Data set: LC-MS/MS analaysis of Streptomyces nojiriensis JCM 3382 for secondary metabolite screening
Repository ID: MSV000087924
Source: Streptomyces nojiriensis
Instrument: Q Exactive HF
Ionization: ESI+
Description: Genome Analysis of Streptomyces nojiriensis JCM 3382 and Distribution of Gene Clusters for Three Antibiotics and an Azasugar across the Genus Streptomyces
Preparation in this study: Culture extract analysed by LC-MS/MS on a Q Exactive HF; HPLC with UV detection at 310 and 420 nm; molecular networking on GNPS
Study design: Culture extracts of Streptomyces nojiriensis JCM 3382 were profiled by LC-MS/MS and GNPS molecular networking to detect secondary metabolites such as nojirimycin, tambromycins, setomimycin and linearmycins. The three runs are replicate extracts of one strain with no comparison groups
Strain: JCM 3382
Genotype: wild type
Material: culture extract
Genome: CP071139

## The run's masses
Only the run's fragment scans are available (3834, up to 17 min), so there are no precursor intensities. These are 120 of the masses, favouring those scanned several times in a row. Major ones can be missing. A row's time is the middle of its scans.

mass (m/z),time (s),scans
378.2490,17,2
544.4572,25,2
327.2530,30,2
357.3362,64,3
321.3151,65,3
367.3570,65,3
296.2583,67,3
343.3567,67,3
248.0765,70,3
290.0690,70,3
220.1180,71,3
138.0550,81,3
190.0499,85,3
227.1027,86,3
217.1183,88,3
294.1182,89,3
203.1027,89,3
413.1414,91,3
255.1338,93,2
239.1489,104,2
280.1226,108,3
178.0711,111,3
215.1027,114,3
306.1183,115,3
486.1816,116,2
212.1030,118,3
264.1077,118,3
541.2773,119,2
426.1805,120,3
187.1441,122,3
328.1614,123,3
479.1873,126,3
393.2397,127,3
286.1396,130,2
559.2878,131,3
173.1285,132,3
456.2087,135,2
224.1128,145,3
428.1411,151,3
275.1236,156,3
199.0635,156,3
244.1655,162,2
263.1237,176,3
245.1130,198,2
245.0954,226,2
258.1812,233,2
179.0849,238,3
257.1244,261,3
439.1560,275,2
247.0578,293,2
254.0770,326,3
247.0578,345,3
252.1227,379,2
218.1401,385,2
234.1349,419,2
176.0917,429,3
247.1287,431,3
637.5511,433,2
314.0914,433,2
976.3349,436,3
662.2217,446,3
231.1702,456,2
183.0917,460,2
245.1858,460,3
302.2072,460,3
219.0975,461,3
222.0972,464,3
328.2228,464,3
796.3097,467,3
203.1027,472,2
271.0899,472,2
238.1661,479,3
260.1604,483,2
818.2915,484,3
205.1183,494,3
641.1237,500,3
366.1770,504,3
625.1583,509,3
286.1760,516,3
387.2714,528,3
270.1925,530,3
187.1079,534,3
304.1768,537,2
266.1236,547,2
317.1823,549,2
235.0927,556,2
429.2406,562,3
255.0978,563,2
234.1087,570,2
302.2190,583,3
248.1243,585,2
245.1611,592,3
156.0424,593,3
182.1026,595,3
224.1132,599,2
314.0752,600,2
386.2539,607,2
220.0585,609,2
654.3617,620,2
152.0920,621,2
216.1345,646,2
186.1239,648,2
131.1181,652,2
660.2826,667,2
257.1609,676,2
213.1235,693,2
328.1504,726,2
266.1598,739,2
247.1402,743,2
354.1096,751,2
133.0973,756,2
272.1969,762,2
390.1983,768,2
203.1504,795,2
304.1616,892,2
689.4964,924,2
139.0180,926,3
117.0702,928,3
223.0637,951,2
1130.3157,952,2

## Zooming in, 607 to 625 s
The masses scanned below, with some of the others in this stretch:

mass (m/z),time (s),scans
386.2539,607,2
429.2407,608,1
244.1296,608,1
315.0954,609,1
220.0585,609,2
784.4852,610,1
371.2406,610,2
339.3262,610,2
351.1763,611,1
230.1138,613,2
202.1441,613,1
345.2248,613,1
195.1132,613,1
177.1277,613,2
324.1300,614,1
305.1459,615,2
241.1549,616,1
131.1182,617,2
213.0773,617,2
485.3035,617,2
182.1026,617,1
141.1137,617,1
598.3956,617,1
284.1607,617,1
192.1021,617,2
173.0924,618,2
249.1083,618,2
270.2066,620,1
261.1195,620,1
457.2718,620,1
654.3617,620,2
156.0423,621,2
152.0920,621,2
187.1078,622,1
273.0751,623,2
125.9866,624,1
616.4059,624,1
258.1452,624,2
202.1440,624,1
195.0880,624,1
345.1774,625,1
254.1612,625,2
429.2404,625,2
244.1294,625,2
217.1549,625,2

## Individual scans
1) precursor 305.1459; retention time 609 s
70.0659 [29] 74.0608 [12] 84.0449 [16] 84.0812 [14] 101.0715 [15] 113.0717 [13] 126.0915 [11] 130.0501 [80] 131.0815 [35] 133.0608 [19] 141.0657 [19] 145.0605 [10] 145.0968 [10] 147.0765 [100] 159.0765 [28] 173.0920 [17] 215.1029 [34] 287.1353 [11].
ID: Ion C11H21N4O6+, likely [M+H]+ of C11H20N4O6; structure open.
Peak assignments:
  m/z 70.0659 C4H8N+
  m/z 74.0608 C3H8NO+
  m/z 84.0449 C4H6NO+
  m/z 84.0812 C5H10N+
  m/z 101.0715 C4H9N2O+
  m/z 113.0717 C5H9N2O+ (C6H12N2O5 lost)
  m/z 126.0915 C7H12NO+ (C4H9N3O5 lost)
  m/z 130.0501 C5H8NO3+ (C6H13N3O3 lost)
  m/z 131.0815 C5H11N2O2+ (C6H10N2O4 lost)
  m/z 133.0608 C4H9N2O3+ (C7H12N2O3 lost)
  m/z 141.0657 C6H9N2O2+ (C5H12N2O4 lost)
  m/z 145.0605 C5H9N2O3+ (C6H12N2O3 lost)
  m/z 145.0968 C6H13N2O2+ (C5H8N2O4 lost)
  m/z 147.0765 C5H11N2O3+ (C6H10N2O3 lost)
  m/z 159.0765 C6H11N2O3+ (C5H10N2O3 lost)
  m/z 173.0920 C7H13N2O3+ (C4H8N2O3 lost)
  m/z 215.1029 C9H15N2O4+ (C2H6N2O2 lost)
  m/z 287.1353 C11H19N4O5+ (H2O lost)

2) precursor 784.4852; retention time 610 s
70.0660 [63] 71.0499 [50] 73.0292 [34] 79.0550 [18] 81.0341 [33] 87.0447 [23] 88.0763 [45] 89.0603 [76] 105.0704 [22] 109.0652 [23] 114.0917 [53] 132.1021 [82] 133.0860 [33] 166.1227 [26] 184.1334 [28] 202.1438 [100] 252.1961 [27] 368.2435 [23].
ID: Fragments with one fitting formula: 166.1227 C10H16NO+, 133.0860 C6H13O3+, 132.1021 C6H14NO2+, 114.0917 C6H12NO+, 109.0652 C7H9O+, 105.0704 C8H9+, 89.0603 C4H9O2+, 88.0763 C4H10NO+, 87.0447 C4H7O2+, 81.0341 C5H5O+.

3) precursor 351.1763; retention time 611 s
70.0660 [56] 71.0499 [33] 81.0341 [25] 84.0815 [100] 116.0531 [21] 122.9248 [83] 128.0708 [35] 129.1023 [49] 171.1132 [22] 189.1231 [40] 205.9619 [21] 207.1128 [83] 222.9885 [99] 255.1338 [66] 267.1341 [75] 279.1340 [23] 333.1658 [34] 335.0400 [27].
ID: Best ion formula, uncertain: C14H27N2O8+.
Peak assignments:
  m/z 70.0660 C4H8N+
  m/z 71.0499 C4H7O+
  m/z 81.0341 C5H5O+
  m/z 84.0815 C5H10N+
  m/z 128.0708 C6H10NO2+
  m/z 129.1023 C6H13N2O+
  m/z 171.1132 C8H15N2O2+ (C6H12O6 lost)
  m/z 189.1231 C8H17N2O3+ (C6H10O5 lost)
  m/z 207.1128 C11H15N2O2+
  m/z 255.1338 C12H19N2O4+
  m/z 267.1341 C13H19N2O4+
  m/z 279.1340 C14H19N2O4+
  m/z 333.1658 C14H25N2O7+ (H2O lost)

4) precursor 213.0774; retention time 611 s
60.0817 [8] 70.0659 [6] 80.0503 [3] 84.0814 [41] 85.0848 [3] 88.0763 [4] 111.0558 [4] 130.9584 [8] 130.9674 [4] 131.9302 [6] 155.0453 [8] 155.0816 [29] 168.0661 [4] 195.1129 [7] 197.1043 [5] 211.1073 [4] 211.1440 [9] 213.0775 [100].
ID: Unknown.

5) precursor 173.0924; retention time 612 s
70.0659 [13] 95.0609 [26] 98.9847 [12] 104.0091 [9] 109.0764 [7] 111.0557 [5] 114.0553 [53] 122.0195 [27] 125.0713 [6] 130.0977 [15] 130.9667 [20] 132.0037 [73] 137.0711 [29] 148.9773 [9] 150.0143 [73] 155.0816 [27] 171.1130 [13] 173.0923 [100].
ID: Losses from the precursor: H2O to 155.0816, 2 H2O to 137.0711. Fragments with one fitting formula: 155.0816 C7H11N2O2+, 125.0713 C6H9N2O+, 114.0553 C5H8NO2+, 111.0557 C5H7N2O+, 109.0764 C6H9N2+, 95.0609 C5H7N2+.

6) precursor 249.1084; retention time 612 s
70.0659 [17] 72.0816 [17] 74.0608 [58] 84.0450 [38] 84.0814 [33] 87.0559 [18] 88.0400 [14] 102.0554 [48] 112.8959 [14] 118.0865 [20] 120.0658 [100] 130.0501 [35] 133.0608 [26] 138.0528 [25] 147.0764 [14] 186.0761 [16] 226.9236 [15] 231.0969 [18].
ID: [M+H]+ of C9H16N2O6; a weak lead is gamma-glutamylthreonine, CC(O)C(NC(=O)CCC(N)C(=O)O)C(=O)O or something close to it. Likely class: Carboxylic acids and derivatives.
Peak assignments:
  m/z 70.0659 C4H8N+ (C5H9NO6 lost)
  m/z 72.0816 C4H10N+ (C5H7NO6 lost)
  m/z 74.0608 C3H8NO+ (C6H9NO5 lost)
  m/z 84.0450 C4H6NO+ (C5H11NO5 lost)
  m/z 84.0814 C5H10N+ (C4H7NO6 lost)
  m/z 87.0559 C3H7N2O+ (C6H10O5 lost)
  m/z 88.0400 C3H6NO2+ (C6H11NO4 lost)
  m/z 102.0554 C4H8NO2+ (C5H9NO4 lost)
  m/z 118.0865 C5H12NO2+ (C4H5NO4 lost)
  m/z 120.0658 C4H10NO3+ (C5H7NO3 lost)
  m/z 130.0501 C5H8NO3+ (C4H9NO3 lost)
  m/z 133.0608 C4H9N2O3+ (C5H8O3 lost)
  m/z 147.0764 C5H11N2O3+ (C4H6O3 lost)
  m/z 186.0761 C8H12NO4+ (CH5NO2 lost)
Candidates for C9H16N2O6 [M+H]+, with the chance of each:
  gamma-glutamylthreonine, CC(O)C(NC(=O)CCC(N)C(=O)O)C(=O)O, p=41%
  none of these, p=59%

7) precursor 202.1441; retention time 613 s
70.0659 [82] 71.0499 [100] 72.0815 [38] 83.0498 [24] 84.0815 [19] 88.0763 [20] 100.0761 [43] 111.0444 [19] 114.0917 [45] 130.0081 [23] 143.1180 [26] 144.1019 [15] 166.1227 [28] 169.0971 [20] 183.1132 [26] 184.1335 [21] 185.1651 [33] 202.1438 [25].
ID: Ion C10H20NO3+, likely [M+H]+ of C10H19NO3; structure open.
Peak assignments:
  m/z 70.0659 C4H8N+ (C6H12O3 lost)
  m/z 71.0499 C4H7O+ (C6H13NO2 lost)
  m/z 72.0815 C4H10N+ (C6H10O3 lost)
  m/z 83.0498 C5H7O+ (C5H13NO2 lost)
  m/z 84.0815 C5H10N+ (C5H10O3 lost)
  m/z 88.0763 C4H10NO+ (C6H10O2 lost)
  m/z 100.0761 C5H10NO+ (C5H10O2 lost)
  m/z 111.0444 C6H7O2+
  m/z 114.0917 C6H12NO+ (C4H8O2 lost)
  m/z 144.1019 C7H14NO2+ (C3H6O lost)
  m/z 166.1227 C10H16NO+ (2 H2O lost)
  m/z 184.1335 C10H18NO2+ (H2O lost)

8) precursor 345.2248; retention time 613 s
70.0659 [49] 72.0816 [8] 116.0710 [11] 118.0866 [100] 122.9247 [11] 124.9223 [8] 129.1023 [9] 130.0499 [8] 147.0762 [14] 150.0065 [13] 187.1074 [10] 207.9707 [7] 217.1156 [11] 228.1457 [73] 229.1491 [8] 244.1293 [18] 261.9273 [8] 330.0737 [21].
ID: Fragments with one fitting formula: 130.0499 C5H8NO3+, 129.1023 C6H13N2O+, 118.0866 C5H12NO2+, 116.0710 C5H10NO2+.

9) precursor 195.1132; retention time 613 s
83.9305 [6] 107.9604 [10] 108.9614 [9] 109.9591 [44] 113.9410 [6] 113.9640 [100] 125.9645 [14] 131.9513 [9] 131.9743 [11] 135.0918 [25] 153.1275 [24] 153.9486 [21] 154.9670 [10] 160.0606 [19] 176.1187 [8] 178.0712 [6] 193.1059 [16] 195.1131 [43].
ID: Best ion formula, uncertain: C10H15N2O2+. The call may need more than this one scan. Some main peaks are unassigned, so the spectrum may be mixed.

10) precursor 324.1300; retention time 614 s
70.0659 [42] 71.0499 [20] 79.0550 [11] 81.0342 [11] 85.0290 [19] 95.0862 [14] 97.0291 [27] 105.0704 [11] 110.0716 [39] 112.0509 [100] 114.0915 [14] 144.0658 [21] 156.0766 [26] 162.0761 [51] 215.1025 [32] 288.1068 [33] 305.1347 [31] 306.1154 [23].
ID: Fragments with one fitting formula: 144.0658 C6H10NO3+, 114.0915 C6H12NO+, 112.0509 C4H6N3O+, 110.0716 C5H8N3+, 105.0704 C8H9+, 97.0291 C5H5O2+, 95.0862 C7H11+, 85.0290 C4H5O2+.

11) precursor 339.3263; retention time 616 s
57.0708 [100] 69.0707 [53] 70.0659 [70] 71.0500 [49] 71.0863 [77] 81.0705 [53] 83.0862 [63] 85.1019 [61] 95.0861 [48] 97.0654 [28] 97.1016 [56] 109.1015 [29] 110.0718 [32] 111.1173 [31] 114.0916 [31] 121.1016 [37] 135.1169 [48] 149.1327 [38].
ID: Fragments with one fitting formula: 135.1169 C10H15+, 121.1016 C9H13+, 114.0916 C6H12NO+, 111.1173 C8H15+, 110.0718 C5H8N3+, 109.1015 C8H13+, 97.1016 C7H13+, 97.0654 C6H9O+, 95.0861 C7H11+, 85.1019 C6H13+, 83.0862 C6H11+, 81.0705 C6H9+.

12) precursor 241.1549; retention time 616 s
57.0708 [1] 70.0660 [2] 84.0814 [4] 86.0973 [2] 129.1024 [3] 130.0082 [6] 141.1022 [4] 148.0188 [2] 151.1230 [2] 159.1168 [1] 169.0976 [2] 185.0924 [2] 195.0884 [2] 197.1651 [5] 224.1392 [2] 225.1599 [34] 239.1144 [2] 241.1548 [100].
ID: Best ion formula, uncertain: C12H21N2O3+. The call may need more than this one scan.

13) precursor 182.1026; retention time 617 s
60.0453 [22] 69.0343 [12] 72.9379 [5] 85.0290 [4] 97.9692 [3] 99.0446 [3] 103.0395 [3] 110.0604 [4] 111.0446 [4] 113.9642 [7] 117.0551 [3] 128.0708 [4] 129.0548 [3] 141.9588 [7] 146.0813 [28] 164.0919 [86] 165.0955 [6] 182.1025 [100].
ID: [M+H]+ of C6H15NO5; best candidate, uncertain: Glucamine, NCC(O)C(O)C(O)C(O)CO.
Peak assignments:
  m/z 60.0453 C2H6NO+ (C4H10O4 lost)
  m/z 69.0343 C4H5O+
  m/z 85.0290 C4H5O2+
  m/z 110.0604 C6H8NO+
  m/z 111.0446 C6H7O2+
  m/z 128.0708 C6H10NO2+ (3 H2O lost)
  m/z 146.0813 C6H12NO3+ (2 H2O lost)
  m/z 164.0919 C6H14NO4+ (H2O lost)
  m/z 182.1025 precursor
Candidates for C6H15NO5 [M+H]+, with the chance of each:
  Glucamine, NCC(O)C(O)C(O)C(O)CO, p=59%
  2-amino-2-deoxy-mannitol, NC(CO)C(O)C(O)C(O)CO, p=6%
  4-amino-2-(1,2-dihydroxyethoxy)butane-1,3-diol, NCC(O)C(CO)OC(O)CO, p=3%
  none of these, p=32%

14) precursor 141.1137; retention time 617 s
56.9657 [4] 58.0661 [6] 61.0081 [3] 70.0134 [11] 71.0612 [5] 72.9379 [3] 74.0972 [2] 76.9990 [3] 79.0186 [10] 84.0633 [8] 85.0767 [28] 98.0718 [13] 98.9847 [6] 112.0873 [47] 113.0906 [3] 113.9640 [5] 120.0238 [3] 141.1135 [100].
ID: Ion C6H13N4+, likely [M+H]+ of C6H12N4; structure open.
Peak assignments:
  m/z 58.0661 C3H8N+ (C3H5N3 lost)
  m/z 71.0612 C3H7N2+ (C3H6N2 lost)
  m/z 74.0972 C4H12N+ (C2HN3 lost)
  m/z 85.0767 C4H9N2+ (C2H4N2 lost)
  m/z 98.0718 C4H8N3+ (C2H5N lost)
  m/z 112.0873 C5H10N3+ (CH3N lost)
  m/z 141.1135 precursor

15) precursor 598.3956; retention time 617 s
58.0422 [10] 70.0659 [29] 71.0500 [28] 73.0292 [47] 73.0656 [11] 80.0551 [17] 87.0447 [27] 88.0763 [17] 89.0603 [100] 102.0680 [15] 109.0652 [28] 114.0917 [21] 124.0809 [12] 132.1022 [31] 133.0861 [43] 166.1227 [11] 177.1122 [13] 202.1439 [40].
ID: Fragments with one fitting formula: 166.1227 C10H16NO+, 133.0861 C6H13O3+, 132.1022 C6H14NO2+, 114.0917 C6H12NO+, 109.0652 C7H9O+, 89.0603 C4H9O2+, 88.0763 C4H10NO+, 87.0447 C4H7O2+.

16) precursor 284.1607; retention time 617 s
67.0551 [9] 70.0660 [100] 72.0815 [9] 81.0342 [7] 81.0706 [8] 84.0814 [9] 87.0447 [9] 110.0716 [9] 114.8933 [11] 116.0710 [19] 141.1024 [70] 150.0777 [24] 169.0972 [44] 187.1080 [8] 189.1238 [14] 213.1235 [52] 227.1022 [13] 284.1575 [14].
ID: [M+H]+ of C13H21N3O4; probably Ala-Pro-Pro, CC(N)C(=O)N1CCCC1C(=O)N1CCCC1C(=O)O or a near isomer.
Peak assignments:
  m/z 67.0551 C5H7+
  m/z 70.0660 C4H8N+
  m/z 72.0815 C4H10N+
  m/z 81.0342 C5H5O+
  m/z 81.0706 C6H9+
  m/z 84.0814 C5H10N+
  m/z 87.0447 C4H7O2+ (C9H15N3O2 lost)
  m/z 110.0716 C5H8N3+ (C8H14O4 lost)
  m/z 116.0710 C5H10NO2+ (C8H12N2O2 lost)
  m/z 141.1024 C7H13N2O+ (C6H9NO3 lost)
  m/z 169.0972 C8H13N2O2+ (C5H9NO2 lost)
  m/z 187.1080 C8H15N2O3+ (C5H7NO lost)
  m/z 189.1238 C8H17N2O3+ (C5H5NO lost)
  m/z 213.1235 C10H17N2O3+ (C3H5NO lost)

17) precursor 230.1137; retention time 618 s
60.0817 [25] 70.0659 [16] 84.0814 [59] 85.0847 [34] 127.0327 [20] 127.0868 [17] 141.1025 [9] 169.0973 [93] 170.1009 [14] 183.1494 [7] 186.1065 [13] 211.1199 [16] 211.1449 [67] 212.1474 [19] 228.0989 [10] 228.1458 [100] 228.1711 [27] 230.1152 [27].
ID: Best ion formula, uncertain: C9H16N3O4+. The call may need more than this one scan.

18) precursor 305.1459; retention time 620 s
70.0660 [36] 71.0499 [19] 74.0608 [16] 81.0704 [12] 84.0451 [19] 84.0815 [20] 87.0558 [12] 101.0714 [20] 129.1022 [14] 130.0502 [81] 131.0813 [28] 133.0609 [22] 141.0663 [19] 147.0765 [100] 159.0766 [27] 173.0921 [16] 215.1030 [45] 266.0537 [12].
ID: Ion C11H21N4O6+, likely [M+H]+ of C11H20N4O6; structure open.
Peak assignments:
  m/z 70.0660 C4H8N+
  m/z 71.0499 C4H7O+
  m/z 74.0608 C3H8NO+
  m/z 81.0704 C6H9+
  m/z 84.0451 C4H6NO+
  m/z 84.0815 C5H10N+
  m/z 87.0558 C3H7N2O+
  m/z 101.0714 C4H9N2O+
  m/z 129.1022 C6H13N2O+ (C5H8N2O5 lost)
  m/z 130.0502 C5H8NO3+ (C6H13N3O3 lost)
  m/z 131.0813 C5H11N2O2+ (C6H10N2O4 lost)
  m/z 133.0609 C4H9N2O3+ (C7H12N2O3 lost)
  m/z 141.0663 C6H9N2O2+ (C5H12N2O4 lost)
  m/z 147.0765 C5H11N2O3+ (C6H10N2O3 lost)
  m/z 159.0766 C6H11N2O3+ (C5H10N2O3 lost)
  m/z 173.0921 C7H13N2O3+ (C4H8N2O3 lost)
  m/z 215.1030 C9H15N2O4+ (C2H6N2O2 lost)

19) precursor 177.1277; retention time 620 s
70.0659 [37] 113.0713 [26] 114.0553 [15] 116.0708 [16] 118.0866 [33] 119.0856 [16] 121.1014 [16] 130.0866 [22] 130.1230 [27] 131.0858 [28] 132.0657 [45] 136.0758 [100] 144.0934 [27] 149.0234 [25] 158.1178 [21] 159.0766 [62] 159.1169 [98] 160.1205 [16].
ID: Losses from the precursor: H2O to 159.1169, C2H6O to 131.0858. Fragments with one fitting formula: 159.1169 C12H15+, 131.0858 C10H11+, 121.1014 C9H13+, 119.0856 C9H11+.

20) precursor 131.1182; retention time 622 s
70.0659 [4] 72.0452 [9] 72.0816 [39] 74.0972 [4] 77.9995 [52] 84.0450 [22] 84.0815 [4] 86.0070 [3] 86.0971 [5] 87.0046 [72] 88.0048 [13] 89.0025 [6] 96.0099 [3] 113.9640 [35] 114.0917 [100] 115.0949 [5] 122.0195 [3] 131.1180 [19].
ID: Ion C6H15N2O+, likely [M+H]+ of C6H14N2O; structure open. Some main peaks are unassigned, so the spectrum may be mixed.

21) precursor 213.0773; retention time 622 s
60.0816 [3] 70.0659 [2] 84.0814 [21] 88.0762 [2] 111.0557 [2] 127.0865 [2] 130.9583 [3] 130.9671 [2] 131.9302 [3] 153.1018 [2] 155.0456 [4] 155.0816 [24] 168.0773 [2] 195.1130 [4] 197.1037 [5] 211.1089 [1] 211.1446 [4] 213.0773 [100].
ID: Fragments with one fitting formula: 127.0865 C6H11N2O+, 111.0557 C5H7N2O+.

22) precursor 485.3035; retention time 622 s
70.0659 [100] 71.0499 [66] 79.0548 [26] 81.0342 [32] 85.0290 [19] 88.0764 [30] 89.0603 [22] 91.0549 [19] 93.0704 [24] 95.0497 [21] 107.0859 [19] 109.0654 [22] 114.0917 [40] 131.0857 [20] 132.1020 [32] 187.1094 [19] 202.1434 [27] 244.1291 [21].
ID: Fragments with one fitting formula: 132.1020 C6H14NO2+, 131.0857 C10H11+, 114.0917 C6H12NO+, 109.0654 C7H9O+, 107.0859 C8H11+, 95.0497 C6H7O+, 93.0704 C7H9+, 91.0549 C7H7+, 89.0603 C4H9O2+, 88.0764 C4H10NO+, 85.0290 C4H5O2+, 79.0548 C6H7+.

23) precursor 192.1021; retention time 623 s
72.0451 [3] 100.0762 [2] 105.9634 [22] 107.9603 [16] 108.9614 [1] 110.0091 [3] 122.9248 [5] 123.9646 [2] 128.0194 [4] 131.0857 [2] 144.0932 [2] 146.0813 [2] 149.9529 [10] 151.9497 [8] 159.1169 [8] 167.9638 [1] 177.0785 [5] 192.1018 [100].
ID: Fragments with one fitting formula: 131.0857 C10H11+, 100.0762 C5H10NO+.

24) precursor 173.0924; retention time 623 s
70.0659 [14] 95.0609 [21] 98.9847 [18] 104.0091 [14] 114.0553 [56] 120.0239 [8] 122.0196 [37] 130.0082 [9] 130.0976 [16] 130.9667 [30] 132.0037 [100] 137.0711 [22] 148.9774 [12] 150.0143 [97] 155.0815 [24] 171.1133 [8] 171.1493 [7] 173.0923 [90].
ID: Losses from the precursor: H2O to 155.0815, 2 H2O to 137.0711. Fragments with one fitting formula: 155.0815 C7H11N2O2+, 114.0553 C5H8NO2+, 95.0609 C5H7N2+.

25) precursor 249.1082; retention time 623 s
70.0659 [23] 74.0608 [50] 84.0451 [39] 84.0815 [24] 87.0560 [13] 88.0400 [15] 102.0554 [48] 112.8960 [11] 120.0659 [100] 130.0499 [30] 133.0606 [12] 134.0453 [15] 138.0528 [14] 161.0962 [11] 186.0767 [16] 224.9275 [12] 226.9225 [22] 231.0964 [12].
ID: [M+H]+ of C9H16N2O6; a weak lead is gamma-glutamylthreonine, CC(O)C(NC(=O)CCC(N)C(=O)O)C(=O)O or something close to it. Likely class: Carboxylic acids and derivatives.
Peak assignments:
  m/z 70.0659 C4H8N+ (C5H9NO6 lost)
  m/z 74.0608 C3H8NO+ (C6H9NO5 lost)
  m/z 84.0451 C4H6NO+ (C5H11NO5 lost)
  m/z 84.0815 C5H10N+ (C4H7NO6 lost)
  m/z 87.0560 C3H7N2O+ (C6H10O5 lost)
  m/z 88.0400 C3H6NO2+ (C6H11NO4 lost)
  m/z 102.0554 C4H8NO2+ (C5H9NO4 lost)
  m/z 120.0659 C4H10NO3+ (C5H7NO3 lost)
  m/z 130.0499 C5H8NO3+ (C4H9NO3 lost)
  m/z 133.0606 C4H9N2O3+ (C5H8O3 lost)
  m/z 134.0453 C4H8NO4+ (C5H9NO2 lost)
  m/z 186.0767 C8H12NO4+ (CH5NO2 lost)
Candidates for C9H16N2O6 [M+H]+, with the chance of each:
  gamma-glutamylthreonine, CC(O)C(NC(=O)CCC(N)C(=O)O)C(=O)O, p=41%
  none of these, p=59%

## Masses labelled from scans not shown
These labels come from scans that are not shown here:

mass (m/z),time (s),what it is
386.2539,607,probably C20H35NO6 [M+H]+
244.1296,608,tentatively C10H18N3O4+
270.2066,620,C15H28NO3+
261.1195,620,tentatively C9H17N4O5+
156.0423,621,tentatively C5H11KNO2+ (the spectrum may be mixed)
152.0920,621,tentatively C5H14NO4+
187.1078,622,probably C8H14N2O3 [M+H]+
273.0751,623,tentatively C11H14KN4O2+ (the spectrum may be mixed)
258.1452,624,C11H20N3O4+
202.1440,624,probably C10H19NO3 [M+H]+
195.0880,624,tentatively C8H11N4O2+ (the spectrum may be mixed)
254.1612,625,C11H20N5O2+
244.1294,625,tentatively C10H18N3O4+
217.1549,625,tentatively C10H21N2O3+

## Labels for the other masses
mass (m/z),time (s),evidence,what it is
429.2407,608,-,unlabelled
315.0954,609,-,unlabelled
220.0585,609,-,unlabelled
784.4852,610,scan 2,unlabelled
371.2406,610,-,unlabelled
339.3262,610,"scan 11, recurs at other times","unlabelled (perhaps background, or a peak's tail)"
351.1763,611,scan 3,tentatively C14H27N2O8+
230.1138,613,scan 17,tentatively C9H16N3O4+
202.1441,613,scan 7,probably C10H19NO3 [M+H]+
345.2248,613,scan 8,unlabelled
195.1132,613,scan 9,tentatively C10H15N2O2+ (the spectrum may be mixed)
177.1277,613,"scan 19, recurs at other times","unlabelled (perhaps background, or a peak's tail)"
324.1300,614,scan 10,unlabelled
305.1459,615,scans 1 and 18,probably C11H20N4O6 [M+H]+
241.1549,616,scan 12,tentatively C12H21N2O3+
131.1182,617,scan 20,probably C6H14N2O [M+H]+ (the spectrum may be mixed)
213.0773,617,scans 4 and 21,unlabelled
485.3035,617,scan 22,unlabelled
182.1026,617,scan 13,"tentatively Glucamine, C6H15NO5 [M+H]+"
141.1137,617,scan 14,probably C6H12N4 [M+H]+
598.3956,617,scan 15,unlabelled
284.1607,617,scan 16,"likely Ala-Pro-Pro or an isomer, C13H21N3O4 [M+H]+"
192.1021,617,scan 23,unlabelled
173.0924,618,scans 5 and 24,unlabelled
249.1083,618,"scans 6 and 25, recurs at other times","tentatively gamma-glutamylthreonine or an isomer, C9H16N2O6 [M+H]+ (perhaps background, or a peak's tail)"
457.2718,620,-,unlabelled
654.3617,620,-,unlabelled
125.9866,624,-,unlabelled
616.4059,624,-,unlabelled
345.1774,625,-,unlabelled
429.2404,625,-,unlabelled